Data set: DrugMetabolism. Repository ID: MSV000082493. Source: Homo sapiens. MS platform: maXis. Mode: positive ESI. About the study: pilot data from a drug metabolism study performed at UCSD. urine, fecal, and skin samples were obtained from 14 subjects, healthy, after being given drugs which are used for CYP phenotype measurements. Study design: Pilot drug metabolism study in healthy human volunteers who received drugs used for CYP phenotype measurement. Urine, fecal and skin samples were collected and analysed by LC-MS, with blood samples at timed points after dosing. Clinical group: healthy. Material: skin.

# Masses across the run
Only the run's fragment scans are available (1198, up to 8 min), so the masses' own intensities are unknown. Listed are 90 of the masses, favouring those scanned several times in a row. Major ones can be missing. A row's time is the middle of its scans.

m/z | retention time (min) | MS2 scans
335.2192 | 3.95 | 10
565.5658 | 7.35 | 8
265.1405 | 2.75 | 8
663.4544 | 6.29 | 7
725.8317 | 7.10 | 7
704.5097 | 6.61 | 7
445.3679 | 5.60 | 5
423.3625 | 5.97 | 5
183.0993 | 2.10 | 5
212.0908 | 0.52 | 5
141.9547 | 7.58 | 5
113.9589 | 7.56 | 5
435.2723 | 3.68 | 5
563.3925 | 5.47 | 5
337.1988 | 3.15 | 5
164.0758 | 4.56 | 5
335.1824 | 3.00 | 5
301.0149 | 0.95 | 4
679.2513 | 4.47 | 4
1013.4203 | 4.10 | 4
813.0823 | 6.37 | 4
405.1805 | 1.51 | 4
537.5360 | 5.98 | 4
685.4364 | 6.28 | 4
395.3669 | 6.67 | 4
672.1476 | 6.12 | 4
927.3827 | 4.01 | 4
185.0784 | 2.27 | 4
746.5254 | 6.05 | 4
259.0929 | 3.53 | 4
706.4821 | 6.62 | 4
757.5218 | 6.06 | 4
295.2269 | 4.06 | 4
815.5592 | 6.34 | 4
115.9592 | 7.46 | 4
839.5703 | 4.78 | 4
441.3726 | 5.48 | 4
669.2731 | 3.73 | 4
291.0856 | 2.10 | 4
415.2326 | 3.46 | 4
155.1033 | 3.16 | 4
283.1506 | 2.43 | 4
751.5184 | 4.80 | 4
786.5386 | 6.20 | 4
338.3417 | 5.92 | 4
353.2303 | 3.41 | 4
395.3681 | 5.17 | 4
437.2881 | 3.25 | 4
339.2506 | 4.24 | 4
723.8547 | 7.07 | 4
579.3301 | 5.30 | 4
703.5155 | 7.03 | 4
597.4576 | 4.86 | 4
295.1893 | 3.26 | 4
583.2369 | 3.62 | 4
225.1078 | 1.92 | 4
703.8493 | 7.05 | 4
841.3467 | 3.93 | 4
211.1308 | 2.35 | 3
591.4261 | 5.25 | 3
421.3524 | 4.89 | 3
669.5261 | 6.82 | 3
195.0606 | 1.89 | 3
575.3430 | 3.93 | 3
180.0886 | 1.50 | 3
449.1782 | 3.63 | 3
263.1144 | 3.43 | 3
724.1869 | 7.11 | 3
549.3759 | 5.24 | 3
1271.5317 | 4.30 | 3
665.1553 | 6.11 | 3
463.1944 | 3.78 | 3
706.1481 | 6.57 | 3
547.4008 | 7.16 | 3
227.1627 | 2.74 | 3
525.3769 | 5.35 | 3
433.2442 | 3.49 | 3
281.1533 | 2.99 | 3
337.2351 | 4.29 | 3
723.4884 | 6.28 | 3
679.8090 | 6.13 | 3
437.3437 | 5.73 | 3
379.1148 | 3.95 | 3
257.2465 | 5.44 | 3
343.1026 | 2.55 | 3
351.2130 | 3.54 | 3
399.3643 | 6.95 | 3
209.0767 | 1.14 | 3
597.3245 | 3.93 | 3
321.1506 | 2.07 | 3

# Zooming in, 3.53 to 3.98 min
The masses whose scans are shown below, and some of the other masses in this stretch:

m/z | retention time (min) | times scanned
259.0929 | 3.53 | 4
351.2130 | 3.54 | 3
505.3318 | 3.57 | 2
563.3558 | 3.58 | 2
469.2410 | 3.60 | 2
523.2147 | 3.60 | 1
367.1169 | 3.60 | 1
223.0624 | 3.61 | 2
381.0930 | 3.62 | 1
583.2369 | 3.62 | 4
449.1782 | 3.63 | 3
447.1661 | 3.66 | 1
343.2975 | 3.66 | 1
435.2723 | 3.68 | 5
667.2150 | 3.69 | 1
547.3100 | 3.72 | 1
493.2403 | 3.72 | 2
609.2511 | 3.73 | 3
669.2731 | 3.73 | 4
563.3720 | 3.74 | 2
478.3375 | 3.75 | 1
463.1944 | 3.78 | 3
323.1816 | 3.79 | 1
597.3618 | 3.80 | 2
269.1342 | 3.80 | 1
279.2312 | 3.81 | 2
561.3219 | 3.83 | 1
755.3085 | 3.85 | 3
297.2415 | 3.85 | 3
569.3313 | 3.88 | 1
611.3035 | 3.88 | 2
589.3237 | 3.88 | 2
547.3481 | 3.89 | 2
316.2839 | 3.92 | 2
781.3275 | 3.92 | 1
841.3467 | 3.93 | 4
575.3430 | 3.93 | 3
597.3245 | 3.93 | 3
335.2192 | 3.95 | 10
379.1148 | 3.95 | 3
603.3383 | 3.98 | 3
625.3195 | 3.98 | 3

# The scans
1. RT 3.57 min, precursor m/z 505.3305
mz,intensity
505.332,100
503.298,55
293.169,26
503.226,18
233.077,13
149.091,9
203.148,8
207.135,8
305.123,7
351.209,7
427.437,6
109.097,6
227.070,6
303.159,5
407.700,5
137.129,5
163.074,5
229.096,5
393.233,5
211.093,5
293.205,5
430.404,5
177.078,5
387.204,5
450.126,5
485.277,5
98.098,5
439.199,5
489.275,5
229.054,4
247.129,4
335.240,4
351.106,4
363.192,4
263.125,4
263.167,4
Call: Best ion formula, uncertain: C24H50NaO9+. This ion alone may not settle the call.

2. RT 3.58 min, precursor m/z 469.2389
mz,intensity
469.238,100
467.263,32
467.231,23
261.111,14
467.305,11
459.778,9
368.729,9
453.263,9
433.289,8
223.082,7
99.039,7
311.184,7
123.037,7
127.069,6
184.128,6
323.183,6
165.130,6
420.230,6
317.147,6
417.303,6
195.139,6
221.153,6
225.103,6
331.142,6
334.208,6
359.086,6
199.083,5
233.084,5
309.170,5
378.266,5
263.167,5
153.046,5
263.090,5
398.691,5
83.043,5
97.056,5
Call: Precursor loses C6H10O4 to 323.183. Formula: undetermined. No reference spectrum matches.

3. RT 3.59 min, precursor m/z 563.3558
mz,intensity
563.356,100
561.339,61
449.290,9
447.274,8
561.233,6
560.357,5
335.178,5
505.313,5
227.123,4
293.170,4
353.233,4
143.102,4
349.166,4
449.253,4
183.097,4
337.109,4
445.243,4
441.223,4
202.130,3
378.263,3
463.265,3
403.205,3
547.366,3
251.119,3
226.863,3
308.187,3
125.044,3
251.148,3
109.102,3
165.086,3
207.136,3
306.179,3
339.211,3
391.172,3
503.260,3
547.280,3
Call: Best ion formula, uncertain: C30H52NaO8+.

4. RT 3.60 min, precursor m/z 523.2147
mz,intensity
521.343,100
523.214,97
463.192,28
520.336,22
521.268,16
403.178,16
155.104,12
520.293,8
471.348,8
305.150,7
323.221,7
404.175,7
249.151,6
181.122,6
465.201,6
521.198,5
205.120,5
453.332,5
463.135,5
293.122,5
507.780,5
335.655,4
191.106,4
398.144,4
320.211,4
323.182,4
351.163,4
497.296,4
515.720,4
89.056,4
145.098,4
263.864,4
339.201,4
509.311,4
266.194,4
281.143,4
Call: Best ion formula, uncertain: C24H36NaO11+. This scan alone may not settle the call.

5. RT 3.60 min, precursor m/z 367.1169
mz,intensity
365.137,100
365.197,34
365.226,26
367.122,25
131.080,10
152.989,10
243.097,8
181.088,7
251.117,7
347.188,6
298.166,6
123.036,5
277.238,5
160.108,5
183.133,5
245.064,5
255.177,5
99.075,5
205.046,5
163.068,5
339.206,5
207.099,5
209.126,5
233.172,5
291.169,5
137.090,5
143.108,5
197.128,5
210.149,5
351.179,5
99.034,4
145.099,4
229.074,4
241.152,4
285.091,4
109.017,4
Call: Best ion formula, uncertain: C19H20NaO6+. This ion alone may not settle the call. Some main peaks are unassigned, so the spectrum may be mixed.

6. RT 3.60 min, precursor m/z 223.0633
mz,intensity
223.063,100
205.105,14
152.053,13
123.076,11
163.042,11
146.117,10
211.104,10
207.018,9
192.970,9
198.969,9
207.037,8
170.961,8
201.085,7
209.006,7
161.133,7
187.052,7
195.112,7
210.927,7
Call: Likely siloxane background ion. This scan alone may not settle the call.

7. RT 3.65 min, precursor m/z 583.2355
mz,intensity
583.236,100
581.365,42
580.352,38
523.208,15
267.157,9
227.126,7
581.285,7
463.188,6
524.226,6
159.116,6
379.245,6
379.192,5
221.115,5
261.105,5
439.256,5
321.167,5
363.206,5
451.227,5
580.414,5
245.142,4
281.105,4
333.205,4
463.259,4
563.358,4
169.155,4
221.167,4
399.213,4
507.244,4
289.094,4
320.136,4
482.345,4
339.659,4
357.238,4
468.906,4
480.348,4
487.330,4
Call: Best ion formula, uncertain: C26H40NaO13+. This scan alone may not settle the call.

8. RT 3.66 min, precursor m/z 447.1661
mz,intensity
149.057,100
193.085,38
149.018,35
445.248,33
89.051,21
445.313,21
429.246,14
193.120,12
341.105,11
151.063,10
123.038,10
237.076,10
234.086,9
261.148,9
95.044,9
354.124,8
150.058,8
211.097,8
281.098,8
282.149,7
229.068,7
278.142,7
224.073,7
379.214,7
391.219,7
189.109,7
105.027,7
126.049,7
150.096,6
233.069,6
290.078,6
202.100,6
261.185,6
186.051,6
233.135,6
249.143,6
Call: Best ion formula, uncertain: C23H27O9+. This scan alone may not settle the call.

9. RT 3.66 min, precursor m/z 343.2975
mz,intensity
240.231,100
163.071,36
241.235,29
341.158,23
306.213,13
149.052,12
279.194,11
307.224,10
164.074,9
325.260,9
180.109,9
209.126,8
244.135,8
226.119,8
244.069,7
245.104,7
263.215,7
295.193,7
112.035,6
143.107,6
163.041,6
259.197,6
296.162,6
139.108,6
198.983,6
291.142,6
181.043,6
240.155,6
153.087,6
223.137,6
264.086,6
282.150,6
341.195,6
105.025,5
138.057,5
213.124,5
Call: Best ion formula, uncertain: C19H39N2O3+.

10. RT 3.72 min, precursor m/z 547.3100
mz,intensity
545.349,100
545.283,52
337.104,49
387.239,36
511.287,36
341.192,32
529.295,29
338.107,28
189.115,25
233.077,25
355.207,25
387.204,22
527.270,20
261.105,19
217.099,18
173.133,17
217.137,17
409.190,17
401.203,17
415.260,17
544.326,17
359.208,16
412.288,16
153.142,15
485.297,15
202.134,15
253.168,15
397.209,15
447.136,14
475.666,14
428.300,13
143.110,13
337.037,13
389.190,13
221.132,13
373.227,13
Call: Precursor loses H2O to 529.295, 2 H2O to 511.287. Formula: undetermined. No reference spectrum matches.

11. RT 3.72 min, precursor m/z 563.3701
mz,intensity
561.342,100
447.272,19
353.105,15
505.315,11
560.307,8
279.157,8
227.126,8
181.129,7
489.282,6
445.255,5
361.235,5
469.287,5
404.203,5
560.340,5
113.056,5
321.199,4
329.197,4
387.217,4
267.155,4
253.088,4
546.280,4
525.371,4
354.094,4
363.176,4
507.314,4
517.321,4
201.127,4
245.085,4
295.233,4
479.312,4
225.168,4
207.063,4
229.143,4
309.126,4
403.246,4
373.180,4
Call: Best ion formula, uncertain: C27H56NaO10+. This ion alone may not settle the call.

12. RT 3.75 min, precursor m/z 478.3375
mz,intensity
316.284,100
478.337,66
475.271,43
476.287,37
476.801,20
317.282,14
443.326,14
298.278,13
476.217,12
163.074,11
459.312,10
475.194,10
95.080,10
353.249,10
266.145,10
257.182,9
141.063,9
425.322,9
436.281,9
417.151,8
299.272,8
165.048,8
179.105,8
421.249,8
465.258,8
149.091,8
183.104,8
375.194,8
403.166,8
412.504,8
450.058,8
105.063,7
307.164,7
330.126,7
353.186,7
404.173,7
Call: Tentatively the lipid HexCer 18:0;O2 (C24H47NO8, [M+H]+).

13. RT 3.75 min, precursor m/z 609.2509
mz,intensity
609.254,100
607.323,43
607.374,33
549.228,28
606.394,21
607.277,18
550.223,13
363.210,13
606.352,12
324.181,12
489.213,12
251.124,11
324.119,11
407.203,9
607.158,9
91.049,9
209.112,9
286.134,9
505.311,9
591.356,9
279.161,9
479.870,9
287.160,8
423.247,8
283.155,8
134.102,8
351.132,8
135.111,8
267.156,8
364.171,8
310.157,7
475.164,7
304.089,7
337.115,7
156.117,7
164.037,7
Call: Best ion formula, uncertain: C28H42NaO13+. This scan alone may not settle the call.

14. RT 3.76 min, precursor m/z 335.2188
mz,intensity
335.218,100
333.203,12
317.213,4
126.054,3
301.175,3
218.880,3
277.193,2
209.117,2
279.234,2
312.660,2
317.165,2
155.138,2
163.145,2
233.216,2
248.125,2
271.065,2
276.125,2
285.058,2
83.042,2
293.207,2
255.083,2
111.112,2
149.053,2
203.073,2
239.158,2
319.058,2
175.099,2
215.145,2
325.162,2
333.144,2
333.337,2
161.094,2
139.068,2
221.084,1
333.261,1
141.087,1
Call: Best ion formula, uncertain: C20H31O4+. This scan alone may not settle the call.

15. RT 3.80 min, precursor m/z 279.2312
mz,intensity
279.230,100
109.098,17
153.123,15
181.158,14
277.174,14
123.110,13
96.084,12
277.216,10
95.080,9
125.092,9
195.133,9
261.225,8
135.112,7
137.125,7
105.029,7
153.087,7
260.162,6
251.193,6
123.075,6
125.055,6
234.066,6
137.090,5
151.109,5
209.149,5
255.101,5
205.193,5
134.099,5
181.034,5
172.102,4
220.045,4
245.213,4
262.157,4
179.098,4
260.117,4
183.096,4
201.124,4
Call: Ion formula C18H31O2+; adduct and structure open. This scan alone may not settle the call.

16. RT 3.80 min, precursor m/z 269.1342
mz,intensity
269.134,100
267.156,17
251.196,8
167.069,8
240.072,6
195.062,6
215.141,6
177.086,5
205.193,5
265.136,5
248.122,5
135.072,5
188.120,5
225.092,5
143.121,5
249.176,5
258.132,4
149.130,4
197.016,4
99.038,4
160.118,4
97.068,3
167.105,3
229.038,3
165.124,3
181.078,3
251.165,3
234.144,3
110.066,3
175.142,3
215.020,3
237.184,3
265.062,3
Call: Ion formula C12H22NaO5+; adduct and structure open. This ion alone may not settle the call.

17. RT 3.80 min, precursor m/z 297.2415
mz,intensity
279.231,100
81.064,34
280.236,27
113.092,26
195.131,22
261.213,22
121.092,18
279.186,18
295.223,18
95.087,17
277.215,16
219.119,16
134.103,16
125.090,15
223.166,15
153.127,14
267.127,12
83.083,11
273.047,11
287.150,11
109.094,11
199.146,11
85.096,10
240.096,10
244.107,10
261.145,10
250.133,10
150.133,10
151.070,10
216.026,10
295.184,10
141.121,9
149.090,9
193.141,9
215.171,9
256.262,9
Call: Best ion formula, uncertain: C18H33O3+. Some main peaks are unassigned, so the spectrum may be mixed.

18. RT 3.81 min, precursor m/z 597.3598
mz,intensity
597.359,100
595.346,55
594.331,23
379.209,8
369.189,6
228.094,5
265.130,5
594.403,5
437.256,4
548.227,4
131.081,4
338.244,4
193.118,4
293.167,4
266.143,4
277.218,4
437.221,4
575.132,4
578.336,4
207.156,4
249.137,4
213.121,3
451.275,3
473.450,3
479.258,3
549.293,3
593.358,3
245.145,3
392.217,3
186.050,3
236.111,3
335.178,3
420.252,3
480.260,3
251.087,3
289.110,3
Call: Best ion formula, uncertain: C33H49N4O6+. This scan alone may not settle the call.

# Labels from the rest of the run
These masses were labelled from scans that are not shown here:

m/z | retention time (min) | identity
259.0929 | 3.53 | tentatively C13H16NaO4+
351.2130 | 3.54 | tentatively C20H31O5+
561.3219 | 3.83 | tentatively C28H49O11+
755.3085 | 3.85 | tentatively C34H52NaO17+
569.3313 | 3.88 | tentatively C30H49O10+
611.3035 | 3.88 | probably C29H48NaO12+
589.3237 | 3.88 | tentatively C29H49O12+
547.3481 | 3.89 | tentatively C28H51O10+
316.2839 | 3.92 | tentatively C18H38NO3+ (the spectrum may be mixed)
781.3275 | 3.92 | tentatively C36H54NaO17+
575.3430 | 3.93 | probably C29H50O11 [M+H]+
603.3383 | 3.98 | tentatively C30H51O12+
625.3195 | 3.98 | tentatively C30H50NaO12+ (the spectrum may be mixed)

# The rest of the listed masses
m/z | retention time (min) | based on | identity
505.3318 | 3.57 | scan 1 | tentatively C24H50NaO9+
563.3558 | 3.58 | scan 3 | tentatively C30H52NaO8+
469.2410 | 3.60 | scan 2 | unknown
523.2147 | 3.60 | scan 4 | tentatively C24H36NaO11+
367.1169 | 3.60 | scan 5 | tentatively C19H20NaO6+ (the spectrum may be mixed)
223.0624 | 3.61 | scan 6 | probably a siloxane background ion
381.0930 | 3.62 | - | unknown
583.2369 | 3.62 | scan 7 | tentatively C26H40NaO13+
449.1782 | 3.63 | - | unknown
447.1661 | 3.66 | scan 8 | tentatively C23H27O9+
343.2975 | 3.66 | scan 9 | tentatively C19H39N2O3+
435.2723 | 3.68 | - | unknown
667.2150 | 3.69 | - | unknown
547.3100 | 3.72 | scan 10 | unknown
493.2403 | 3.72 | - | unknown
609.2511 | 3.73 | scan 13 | tentatively C28H42NaO13+
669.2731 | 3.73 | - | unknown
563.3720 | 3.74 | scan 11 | tentatively C27H56NaO10+
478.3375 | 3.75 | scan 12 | tentatively HexCer 18:0;O2, C24H47NO8 [M+H]+
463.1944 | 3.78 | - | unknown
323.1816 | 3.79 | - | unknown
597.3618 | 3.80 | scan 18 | tentatively C33H49N4O6+
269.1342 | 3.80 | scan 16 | probably C12H22NaO5+
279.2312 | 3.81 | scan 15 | probably C18H31O2+
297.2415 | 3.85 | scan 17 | tentatively C18H33O3+ (the spectrum may be mixed)
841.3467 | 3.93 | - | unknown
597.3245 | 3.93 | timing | probably [M+Na]+ of the molecule that gives 575.3430 (C29H50O11)
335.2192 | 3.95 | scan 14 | tentatively C20H31O4+
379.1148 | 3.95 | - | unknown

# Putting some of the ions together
- At 3.93 min, 2 masses probably come from one molecule, C29H50O11: 575.3430 [M+H]+ and 597.3245 [M+Na]+.